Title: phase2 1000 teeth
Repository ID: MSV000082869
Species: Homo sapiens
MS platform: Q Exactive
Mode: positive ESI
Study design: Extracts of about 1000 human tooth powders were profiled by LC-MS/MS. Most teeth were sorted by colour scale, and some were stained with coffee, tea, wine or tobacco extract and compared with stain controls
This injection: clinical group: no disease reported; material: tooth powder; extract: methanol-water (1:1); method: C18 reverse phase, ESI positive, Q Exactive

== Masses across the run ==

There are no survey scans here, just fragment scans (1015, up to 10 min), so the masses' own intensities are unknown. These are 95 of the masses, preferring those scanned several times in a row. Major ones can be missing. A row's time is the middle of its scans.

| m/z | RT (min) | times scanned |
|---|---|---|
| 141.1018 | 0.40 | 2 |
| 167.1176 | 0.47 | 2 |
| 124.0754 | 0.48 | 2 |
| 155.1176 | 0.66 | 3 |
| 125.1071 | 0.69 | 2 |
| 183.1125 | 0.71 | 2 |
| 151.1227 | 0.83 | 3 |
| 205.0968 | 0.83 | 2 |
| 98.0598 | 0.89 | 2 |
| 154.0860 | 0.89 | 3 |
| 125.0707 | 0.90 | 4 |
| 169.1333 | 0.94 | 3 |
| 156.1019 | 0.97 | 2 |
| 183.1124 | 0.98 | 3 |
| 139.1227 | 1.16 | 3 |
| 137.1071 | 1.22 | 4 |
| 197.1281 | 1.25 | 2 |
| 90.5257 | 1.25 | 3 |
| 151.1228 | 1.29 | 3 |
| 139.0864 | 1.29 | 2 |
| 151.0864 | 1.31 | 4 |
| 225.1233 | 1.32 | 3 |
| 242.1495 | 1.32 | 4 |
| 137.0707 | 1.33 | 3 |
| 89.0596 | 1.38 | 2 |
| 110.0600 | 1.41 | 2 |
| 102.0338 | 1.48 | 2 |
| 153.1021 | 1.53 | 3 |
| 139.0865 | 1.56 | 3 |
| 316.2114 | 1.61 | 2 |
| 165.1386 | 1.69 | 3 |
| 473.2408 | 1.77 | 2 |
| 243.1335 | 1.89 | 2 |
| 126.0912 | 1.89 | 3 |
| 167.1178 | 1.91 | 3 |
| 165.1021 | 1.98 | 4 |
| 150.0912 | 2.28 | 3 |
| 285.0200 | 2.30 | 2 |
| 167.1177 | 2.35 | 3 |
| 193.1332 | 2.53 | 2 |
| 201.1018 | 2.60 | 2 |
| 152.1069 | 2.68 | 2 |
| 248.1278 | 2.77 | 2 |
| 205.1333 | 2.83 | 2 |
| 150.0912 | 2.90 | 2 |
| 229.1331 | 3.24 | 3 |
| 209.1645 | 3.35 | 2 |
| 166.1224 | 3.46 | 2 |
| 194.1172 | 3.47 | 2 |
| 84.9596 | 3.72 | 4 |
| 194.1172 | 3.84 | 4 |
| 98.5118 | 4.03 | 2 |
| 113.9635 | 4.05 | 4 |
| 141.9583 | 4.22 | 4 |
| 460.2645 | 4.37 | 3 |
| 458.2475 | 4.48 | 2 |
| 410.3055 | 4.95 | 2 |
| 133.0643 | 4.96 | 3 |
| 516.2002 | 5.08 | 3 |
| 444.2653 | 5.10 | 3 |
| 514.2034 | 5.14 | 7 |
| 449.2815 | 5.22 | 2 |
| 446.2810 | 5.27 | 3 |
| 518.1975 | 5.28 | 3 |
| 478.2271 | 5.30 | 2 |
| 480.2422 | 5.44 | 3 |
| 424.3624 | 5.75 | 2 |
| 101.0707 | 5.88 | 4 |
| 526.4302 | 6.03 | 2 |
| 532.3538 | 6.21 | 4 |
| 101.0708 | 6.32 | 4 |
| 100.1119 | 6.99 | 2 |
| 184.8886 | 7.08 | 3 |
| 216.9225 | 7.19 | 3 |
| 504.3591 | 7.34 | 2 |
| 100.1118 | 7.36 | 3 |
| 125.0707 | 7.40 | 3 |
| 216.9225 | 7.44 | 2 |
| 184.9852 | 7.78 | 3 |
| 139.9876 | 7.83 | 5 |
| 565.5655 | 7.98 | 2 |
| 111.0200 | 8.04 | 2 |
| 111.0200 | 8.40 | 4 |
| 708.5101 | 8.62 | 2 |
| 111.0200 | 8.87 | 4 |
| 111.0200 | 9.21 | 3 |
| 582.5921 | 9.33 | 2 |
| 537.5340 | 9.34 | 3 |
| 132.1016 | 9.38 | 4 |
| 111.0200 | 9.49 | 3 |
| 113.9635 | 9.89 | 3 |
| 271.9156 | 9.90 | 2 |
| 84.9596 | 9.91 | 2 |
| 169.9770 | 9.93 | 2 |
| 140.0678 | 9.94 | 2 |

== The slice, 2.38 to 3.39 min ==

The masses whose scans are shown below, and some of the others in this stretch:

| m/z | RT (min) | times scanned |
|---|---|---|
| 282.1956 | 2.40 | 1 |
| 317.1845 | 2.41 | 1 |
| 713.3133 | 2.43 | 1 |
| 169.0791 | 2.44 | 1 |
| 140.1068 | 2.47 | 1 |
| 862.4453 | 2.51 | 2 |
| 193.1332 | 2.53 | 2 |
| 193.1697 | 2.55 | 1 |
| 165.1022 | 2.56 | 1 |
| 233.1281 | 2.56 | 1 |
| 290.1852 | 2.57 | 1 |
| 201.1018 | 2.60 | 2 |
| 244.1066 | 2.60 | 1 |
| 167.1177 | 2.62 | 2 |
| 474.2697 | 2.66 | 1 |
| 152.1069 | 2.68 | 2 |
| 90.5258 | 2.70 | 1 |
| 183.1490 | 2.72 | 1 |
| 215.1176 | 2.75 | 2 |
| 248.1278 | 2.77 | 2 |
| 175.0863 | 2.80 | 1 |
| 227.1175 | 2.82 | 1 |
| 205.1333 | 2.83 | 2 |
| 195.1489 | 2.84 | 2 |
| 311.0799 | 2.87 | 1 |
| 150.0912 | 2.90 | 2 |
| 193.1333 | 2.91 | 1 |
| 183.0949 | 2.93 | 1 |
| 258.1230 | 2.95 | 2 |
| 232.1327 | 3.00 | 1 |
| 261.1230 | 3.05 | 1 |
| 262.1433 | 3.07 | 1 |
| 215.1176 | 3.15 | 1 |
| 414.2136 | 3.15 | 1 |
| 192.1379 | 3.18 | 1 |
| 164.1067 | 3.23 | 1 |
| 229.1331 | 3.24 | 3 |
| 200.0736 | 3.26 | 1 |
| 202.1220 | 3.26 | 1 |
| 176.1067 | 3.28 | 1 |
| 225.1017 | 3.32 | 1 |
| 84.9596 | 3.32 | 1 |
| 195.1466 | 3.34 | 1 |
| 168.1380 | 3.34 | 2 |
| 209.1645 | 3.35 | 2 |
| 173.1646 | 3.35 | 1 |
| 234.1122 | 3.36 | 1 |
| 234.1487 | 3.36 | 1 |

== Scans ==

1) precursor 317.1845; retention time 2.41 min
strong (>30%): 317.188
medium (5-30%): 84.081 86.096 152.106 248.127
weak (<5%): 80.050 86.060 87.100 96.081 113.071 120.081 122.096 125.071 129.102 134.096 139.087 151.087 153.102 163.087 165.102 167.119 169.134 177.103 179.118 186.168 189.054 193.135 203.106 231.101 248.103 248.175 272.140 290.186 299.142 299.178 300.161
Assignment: By mass alone: 169.134 C9H17N2O+, 165.102 C9H13N2O+, 153.102 C8H13N2O+, 151.087 C8H11N2O+, 139.087 C7H11N2O+, 129.102 C6H13N2O+, 125.071 C6H9N2O+, 122.096 C8H12N+, 120.081 C8H10N+, 96.081 C6H10N+, 86.096 C5H12N+, 86.060 C4H8NO+, 84.081 C5H10N+, 80.050 C5H6N+. Commonly read as 120.081 (phenylalanine immonium), 86.096 (leucine or isoleucine immonium), 84.081 (lysine or pipecolate immonium), though other structures fit. Formula: undetermined. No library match.

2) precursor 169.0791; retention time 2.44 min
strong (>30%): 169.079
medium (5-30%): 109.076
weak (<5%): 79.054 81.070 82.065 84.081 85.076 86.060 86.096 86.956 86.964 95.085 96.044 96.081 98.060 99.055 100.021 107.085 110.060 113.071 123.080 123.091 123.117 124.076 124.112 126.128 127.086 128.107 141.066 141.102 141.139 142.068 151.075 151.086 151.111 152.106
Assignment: Tentative composition C8H13N2S+.

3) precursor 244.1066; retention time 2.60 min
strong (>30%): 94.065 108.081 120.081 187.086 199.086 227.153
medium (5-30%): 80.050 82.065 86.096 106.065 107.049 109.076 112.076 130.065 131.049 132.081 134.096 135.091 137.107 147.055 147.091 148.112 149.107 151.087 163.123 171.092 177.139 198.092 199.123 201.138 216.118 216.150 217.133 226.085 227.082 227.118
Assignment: Mass differences fit CH3NO to 199.086. Formula candidates: C13H14N3O2+, score 0.65. The first would be C13H13N3O2 as [M+H]+. Under C13H14N3O2+: assigned ions: 227.082 C13H11N2O2+, 199.086 C12H11N2O+, 187.086 C11H11N2O+, 171.092 C11H11N2+, 151.087 C8H11N2O+, 148.112 C10H14N+, 147.091 C9H11N2+, 147.055 C8H7N2O+, 135.091 C8H11N2+, 134.096 C9H12N+, 132.081 C9H10N+, 131.049 C9H7O+, 130.065 C9H8N+, 120.081 C8H10N+, 112.076 C6H10NO+, 109.076 C6H9N2+, 108.081 C7H10N+, 107.049 C7H7O+, 106.065 C7H8N+, 94.065 C6H8N+, 82.065 C5H8N+, 80.050 C5H6N+. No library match.

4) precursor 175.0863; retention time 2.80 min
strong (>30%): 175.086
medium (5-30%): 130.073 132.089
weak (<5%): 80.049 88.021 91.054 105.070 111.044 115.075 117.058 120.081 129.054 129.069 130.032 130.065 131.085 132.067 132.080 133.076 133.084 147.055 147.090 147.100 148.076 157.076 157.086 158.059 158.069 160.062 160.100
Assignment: Mass differences fit CO to 147.090, C2H4 to 147.055, HNCO to 132.080, CH3NO to 130.065. By mass alone: 157.076 C10H9N2+, 133.076 C8H9N2+, 132.080 C9H10N+, 131.085 C10H11+, 130.065 C9H8N+, 129.069 C10H9+, 120.081 C8H10N+, 105.070 C8H9+, 91.054 C7H7+, 80.049 C5H6N+. Commonly read as 130.065 (indole methylene), though other structures fit. Formula: undetermined. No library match.

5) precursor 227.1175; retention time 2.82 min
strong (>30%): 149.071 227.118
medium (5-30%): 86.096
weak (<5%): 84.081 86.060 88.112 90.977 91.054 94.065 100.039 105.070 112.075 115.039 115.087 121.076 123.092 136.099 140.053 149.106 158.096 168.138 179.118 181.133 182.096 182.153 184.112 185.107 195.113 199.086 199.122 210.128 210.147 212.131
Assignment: Tentative composition C14H15N2O+.
Fragment ions: 91.054 C7H7+; 121.076 C7H9N2+; 149.071 C8H9N2O+ (C6H6 lost); 158.096 C11H12N+ (C3H3NO lost); 182.096 C13H12N+ (CH3NO lost); 185.107 C12H13N2+ (C2H2O lost); 199.122 C13H15N2+ (CO lost); 227.118 C14H15N2O+ precursor

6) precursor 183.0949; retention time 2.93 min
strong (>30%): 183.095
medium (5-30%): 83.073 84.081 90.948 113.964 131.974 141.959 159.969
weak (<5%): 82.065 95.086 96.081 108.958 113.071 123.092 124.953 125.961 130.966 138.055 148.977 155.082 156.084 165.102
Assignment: Mass differences fit HCN to 156.084. By mass alone: 123.092 C7H11N2+, 84.081 C5H10N+. Commonly read as 84.081 (lysine or pipecolate immonium), though other structures fit. Formula: undetermined. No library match.

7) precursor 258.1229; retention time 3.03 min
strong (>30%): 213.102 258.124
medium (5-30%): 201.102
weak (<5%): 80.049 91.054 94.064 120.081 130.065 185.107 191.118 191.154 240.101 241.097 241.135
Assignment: The ion is C14H16N3O2+.
Fragment ions: 201.102 C12H13N2O+ (C2H3NO lost); 213.102 C13H13N2O+ (CH3NO lost); 241.097 C14H13N2O2+ (NH3 lost); 258.124 C14H16N3O2+ precursor

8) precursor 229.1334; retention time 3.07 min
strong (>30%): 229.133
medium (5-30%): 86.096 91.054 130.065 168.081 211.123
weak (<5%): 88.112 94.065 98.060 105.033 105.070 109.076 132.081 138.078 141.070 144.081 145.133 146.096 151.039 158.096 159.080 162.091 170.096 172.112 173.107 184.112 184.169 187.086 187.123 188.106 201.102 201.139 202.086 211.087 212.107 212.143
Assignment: The ion is C14H17N2O+.
Fragment ions: 86.096 C5H12N+; 91.054 C7H7+; 94.065 C6H8N+; 98.060 C5H8NO+; 105.033 C7H5O+; 105.070 C8H9+; 109.076 C6H9N2+; 130.065 C9H8N+ (C5H9NO lost); 132.081 C9H10N+ (C5H7NO lost); 138.078 C7H10N2O+•; 141.070 C11H9+ (C3H8N2O lost); 144.081 C10H10N+ (C4H7NO lost); 146.096 C10H12N+ (C4H5NO lost); 158.096 C11H12N+ (C3H5NO lost); 159.080 C11H11O+ (C3H6N2 lost); 162.091 C10H12NO+ (C4H5N lost); 168.081 C12H10N+ (C2H7NO lost); 170.096 C12H12N+ (C2H5NO lost); 172.112 C12H14N+ (C2H3NO lost); 173.107 C11H13N2+ (C3H4O lost); 184.112 C13H14N+ (CH3NO lost); 187.086 C11H11N2O+ (C3H6 lost); 187.123 C12H15N2+ (C2H2O lost); 188.106 C12H14NO+ (C2H3N lost); 201.102 C12H13N2O+ (C2H4 lost); 201.139 C13H17N2+ (CO lost); 211.123 C14H15N2+ (H2O lost); 212.107 C14H14NO+ (NH3 lost); 229.133 C14H17N2O+ precursor

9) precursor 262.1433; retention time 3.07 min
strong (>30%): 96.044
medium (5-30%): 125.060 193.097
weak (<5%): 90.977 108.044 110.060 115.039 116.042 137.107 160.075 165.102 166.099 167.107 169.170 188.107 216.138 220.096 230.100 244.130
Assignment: Likely formula C15H19NO3 ([M+H]+, ion C15H20NO3+).
Fragment ions: 96.044 C5H6NO+; 125.060 C7H9O2+

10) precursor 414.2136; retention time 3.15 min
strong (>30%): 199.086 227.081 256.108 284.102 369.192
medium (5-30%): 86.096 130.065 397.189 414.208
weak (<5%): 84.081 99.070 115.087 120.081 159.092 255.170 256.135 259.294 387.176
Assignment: The ion is C21H28N5O4+. Likely class: Carboxylic acids and derivatives.
Fragment ions: 86.096 C5H12N+; 130.065 C9H8N+; 199.086 C12H11N2O+; 227.081 C13H11N2O2+; 256.108 C14H14N3O2+; 284.102 C15H14N3O3+; 369.192 C20H25N4O3+ (CH3NO lost)

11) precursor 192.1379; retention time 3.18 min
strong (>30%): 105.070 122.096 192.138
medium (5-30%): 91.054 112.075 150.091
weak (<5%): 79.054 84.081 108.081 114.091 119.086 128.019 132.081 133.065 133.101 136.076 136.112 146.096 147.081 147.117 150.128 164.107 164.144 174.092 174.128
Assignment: Likely formula C12H17NO ([M+H]+, ion C12H18NO+).
Structure candidates for C12H17NO [M+H]+, most likely first: N-Phenethylisobutyramide, CC(C)C(=O)NCCc1ccccc1, p=0.10; C4 0 N-Acyl 2-phenylethylamine, CCCC(=O)NCCc1ccccc1, p=0.03; other, p=0.87
Fragment ions: 91.054 C7H7+; 105.070 C8H9+ (C4H9NO lost); 112.075 C6H10NO+ (C6H8 lost); 119.086 C9H11+ (C3H7NO lost); 122.096 C8H12N+ (C4H6O lost); 133.065 C9H9O+ (C3H9N lost); 136.076 C8H10NO+ (C4H8 lost); 147.081 C10H11O+ (C2H7N lost); 150.091 C9H12NO+ (C3H6 lost); 192.138 C12H18NO+ precursor

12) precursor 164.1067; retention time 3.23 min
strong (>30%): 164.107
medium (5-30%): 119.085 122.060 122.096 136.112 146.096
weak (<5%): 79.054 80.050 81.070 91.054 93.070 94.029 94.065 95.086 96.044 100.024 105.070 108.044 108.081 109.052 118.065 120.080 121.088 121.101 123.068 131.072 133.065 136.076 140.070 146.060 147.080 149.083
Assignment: Likely formula C10H13NO ([M+H]+, ion C10H14NO+).
Fragment ions: 79.054 C6H7+ (C4H7NO lost); 80.050 C5H6N+ (C5H8O lost); 91.054 C7H7+ (C3H7NO lost); 93.070 C7H9+ (C3H5NO lost); 94.065 C6H8N+ (C4H6O lost); 105.070 C8H9+ (C2H5NO lost); 108.044 C6H6NO+ (C4H8 lost); 108.081 C7H10N+ (C3H4O lost); 119.085 C9H11+ (CH3NO lost); 120.080 C8H10N+ (C2H4O lost); 121.101 C9H13+ (HNCO lost); 122.060 C7H8NO+ (C3H6 lost); 122.096 C8H12N+ (C2H2O lost); 123.068 C7H9NO+•; 136.076 C8H10NO+ (C2H4 lost); 136.112 C9H14N+ (CO lost); 146.096 C10H12N+ (H2O lost); 147.080 C10H11O+ (NH3 lost); 164.107 C10H14NO+ precursor

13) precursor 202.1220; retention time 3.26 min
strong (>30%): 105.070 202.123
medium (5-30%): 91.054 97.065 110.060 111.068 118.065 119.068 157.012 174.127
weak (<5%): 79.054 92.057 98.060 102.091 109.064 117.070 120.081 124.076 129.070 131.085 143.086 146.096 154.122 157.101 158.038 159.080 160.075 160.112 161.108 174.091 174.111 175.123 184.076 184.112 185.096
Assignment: The ion is C13H16NO+.
Fragment ions: 91.054 C7H7+; 97.065 C6H9O+; 98.060 C5H8NO+; 105.070 C8H9+ (C5H7NO lost); 109.064 C7H9O+ (C6H7N lost); 110.060 C6H8NO+ (C7H8 lost); 117.070 C9H9+ (C4H7NO lost); 118.065 C8H8N+ (C5H8O lost); 124.076 C7H10NO+ (C6H6 lost); 143.086 C11H11+ (C2H5NO lost); 146.096 C10H12N+ (C3H4O lost); 174.127 C12H16N+ (CO lost); 202.123 C13H16NO+ precursor

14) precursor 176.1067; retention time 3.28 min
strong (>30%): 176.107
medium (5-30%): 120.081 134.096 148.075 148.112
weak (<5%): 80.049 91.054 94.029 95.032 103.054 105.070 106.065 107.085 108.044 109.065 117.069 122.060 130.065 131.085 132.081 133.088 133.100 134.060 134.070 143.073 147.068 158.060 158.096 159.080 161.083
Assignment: The ion is C11H14NO+.
Fragment ions: 80.049 C5H6N+ (C6H8O lost); 91.054 C7H7+ (C4H7NO lost); 105.070 C8H9+ (C3H5NO lost); 106.065 C7H8N+ (C4H6O lost); 107.085 C8H11+ (C3H3NO lost); 108.044 C6H6NO+ (C5H8 lost); 109.065 C7H9O+ (C4H5N lost); 117.069 C9H9+ (C2H5NO lost); 120.081 C8H10N+ (C3H4O lost); 122.060 C7H8NO+ (C4H6 lost); 130.065 C9H8N+ (C2H6O lost); 131.085 C10H11+ (CH3NO lost); 132.081 C9H10N+ (C2H4O lost); 134.060 C8H8NO+ (C3H6 lost); 134.096 C9H12N+ (C2H2O lost); 148.075 C9H10NO+ (C2H4 lost); 148.112 C10H14N+ (CO lost); 158.096 C11H12N+ (H2O lost); 159.080 C11H11O+ (NH3 lost); 161.083 C10H11NO+•; 176.107 C11H14NO+ precursor

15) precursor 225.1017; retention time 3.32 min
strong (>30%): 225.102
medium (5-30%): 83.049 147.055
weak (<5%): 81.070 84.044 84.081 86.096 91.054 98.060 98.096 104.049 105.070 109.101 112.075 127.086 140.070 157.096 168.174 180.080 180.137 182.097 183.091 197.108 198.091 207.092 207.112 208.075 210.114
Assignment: The ion is C14H13N2O+.
Fragment ions: 83.049 C5H7O+; 91.054 C7H7+; 104.049 C7H6N+; 147.055 C8H7N2O+ (C6H6 lost); 225.102 C14H13N2O+ precursor

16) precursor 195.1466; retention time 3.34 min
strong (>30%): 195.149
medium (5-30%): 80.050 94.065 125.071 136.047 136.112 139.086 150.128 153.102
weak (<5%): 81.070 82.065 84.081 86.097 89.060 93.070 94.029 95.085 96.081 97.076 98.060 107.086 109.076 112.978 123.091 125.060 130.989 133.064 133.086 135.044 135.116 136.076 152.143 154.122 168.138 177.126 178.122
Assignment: By mass alone: 135.116 C10H15+, 123.091 C7H11N2+. Formula: undetermined. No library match.

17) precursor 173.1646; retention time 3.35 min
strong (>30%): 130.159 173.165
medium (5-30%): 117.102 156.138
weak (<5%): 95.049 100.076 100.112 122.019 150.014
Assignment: Likely formula C9H20N2O ([M+H]+, ion C9H21N2O+).
Structure candidates for C9H20N2O [M+H]+, most likely first: 1,1-dibutylurea, CCCCN(CCCC)C(N)=O, p=0.46; other, p=0.54
Fragment ions: 100.076 C5H10NO+ (C4H11N lost); 117.102 C5H13N2O+ (C4H8 lost); 130.159 C8H20N+ (HNCO lost); 156.138 C9H18NO+ (NH3 lost); 173.165 C9H21N2O+ precursor

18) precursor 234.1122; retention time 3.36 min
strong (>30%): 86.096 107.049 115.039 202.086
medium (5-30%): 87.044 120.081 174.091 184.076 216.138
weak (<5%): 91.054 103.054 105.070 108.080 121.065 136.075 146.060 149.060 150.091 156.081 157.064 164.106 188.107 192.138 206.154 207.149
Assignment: The ion is C13H16NO3+.
Structure candidates for C13H15NO3 [M+H]+, most likely first: methyl 4-(2,3-dihydroindol-1-yl)-4-oxobutanoate, COC(=O)CCC(=O)N1CCc2ccccc21, p=0.18; COC(=O)CCC(=O)NC=Cc1ccccc1 (in silico), p=0.06; other, p=0.76
Fragment ions: 86.096 C5H12N+; 87.044 C4H7O2+; 107.049 C7H7O+; 115.039 C5H7O3+; 120.081 C8H10N+; 174.091 C11H12NO+ (C2H4O2 lost); 184.076 C12H10NO+; 202.086 C12H12NO2+ (CH4O lost)

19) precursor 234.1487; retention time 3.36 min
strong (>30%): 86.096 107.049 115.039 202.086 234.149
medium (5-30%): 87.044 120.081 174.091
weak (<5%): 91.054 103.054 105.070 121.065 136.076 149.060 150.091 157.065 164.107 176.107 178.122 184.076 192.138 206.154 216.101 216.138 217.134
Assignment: The ion is C14H20NO2+.
Fragment ions: 86.096 C5H12N+; 87.044 C4H7O2+; 107.049 C7H7O+; 120.081 C8H10N+; 174.091 C11H12NO+ (C3H8O lost); 216.138 C14H18NO+ (H2O lost); 234.149 C14H20NO2+ precursor

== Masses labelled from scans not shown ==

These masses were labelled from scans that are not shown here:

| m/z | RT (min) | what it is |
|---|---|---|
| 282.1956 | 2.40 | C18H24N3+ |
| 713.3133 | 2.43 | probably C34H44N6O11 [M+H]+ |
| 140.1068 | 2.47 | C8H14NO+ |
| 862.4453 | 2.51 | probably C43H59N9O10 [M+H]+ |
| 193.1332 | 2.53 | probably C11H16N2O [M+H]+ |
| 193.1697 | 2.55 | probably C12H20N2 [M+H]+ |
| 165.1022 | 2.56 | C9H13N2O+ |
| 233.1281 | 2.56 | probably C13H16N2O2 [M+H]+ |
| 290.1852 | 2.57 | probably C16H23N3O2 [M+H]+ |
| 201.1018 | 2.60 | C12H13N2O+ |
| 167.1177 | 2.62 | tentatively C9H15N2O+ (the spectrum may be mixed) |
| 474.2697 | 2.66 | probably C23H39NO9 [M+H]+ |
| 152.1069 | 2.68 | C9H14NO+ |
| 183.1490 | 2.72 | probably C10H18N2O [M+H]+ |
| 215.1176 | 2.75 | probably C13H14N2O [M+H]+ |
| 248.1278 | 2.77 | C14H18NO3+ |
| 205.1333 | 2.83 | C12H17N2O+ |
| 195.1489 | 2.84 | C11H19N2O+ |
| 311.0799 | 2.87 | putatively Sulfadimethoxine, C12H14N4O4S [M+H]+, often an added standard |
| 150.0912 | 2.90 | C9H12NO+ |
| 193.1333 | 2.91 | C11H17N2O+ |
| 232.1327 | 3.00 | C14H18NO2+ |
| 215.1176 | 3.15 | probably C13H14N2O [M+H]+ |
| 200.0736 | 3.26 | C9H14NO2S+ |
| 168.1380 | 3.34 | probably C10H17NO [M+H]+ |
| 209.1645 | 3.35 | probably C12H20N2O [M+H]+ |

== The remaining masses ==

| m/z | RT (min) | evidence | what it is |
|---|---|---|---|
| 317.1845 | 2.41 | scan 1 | no label |
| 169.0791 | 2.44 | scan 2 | tentatively C8H13N2S+ |
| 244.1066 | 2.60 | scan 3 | no label |
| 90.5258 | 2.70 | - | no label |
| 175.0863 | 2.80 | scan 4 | no label |
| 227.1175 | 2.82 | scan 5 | tentatively C14H15N2O+ |
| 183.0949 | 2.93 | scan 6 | no label |
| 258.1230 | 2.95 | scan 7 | C14H16N3O2+ |
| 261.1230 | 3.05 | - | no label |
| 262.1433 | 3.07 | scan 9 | probably C15H19NO3 [M+H]+ |
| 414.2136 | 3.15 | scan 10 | C21H28N5O4+ |
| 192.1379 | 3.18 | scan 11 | probably C12H17NO [M+H]+ |
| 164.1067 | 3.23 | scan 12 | probably C10H13NO [M+H]+ |
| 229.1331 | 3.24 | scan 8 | C14H17N2O+ |
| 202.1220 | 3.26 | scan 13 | C13H16NO+ |
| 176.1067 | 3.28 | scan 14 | C11H14NO+ |
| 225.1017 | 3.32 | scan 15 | C14H13N2O+ |
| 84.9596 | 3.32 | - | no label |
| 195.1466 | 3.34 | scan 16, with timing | probably [M+Na]+ of the molecule that gives 173.1646 (C9H20N2O) |
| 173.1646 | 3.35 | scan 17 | probably C9H20N2O [M+H]+ |
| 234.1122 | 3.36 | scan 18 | C13H16NO3+ |
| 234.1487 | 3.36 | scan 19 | C14H20NO2+ |

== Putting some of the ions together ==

- At 3.35 min, 2 masses probably come from one molecule, C9H20N2O: 173.1646 [M+H]+ and 195.1466 [M+Na]+.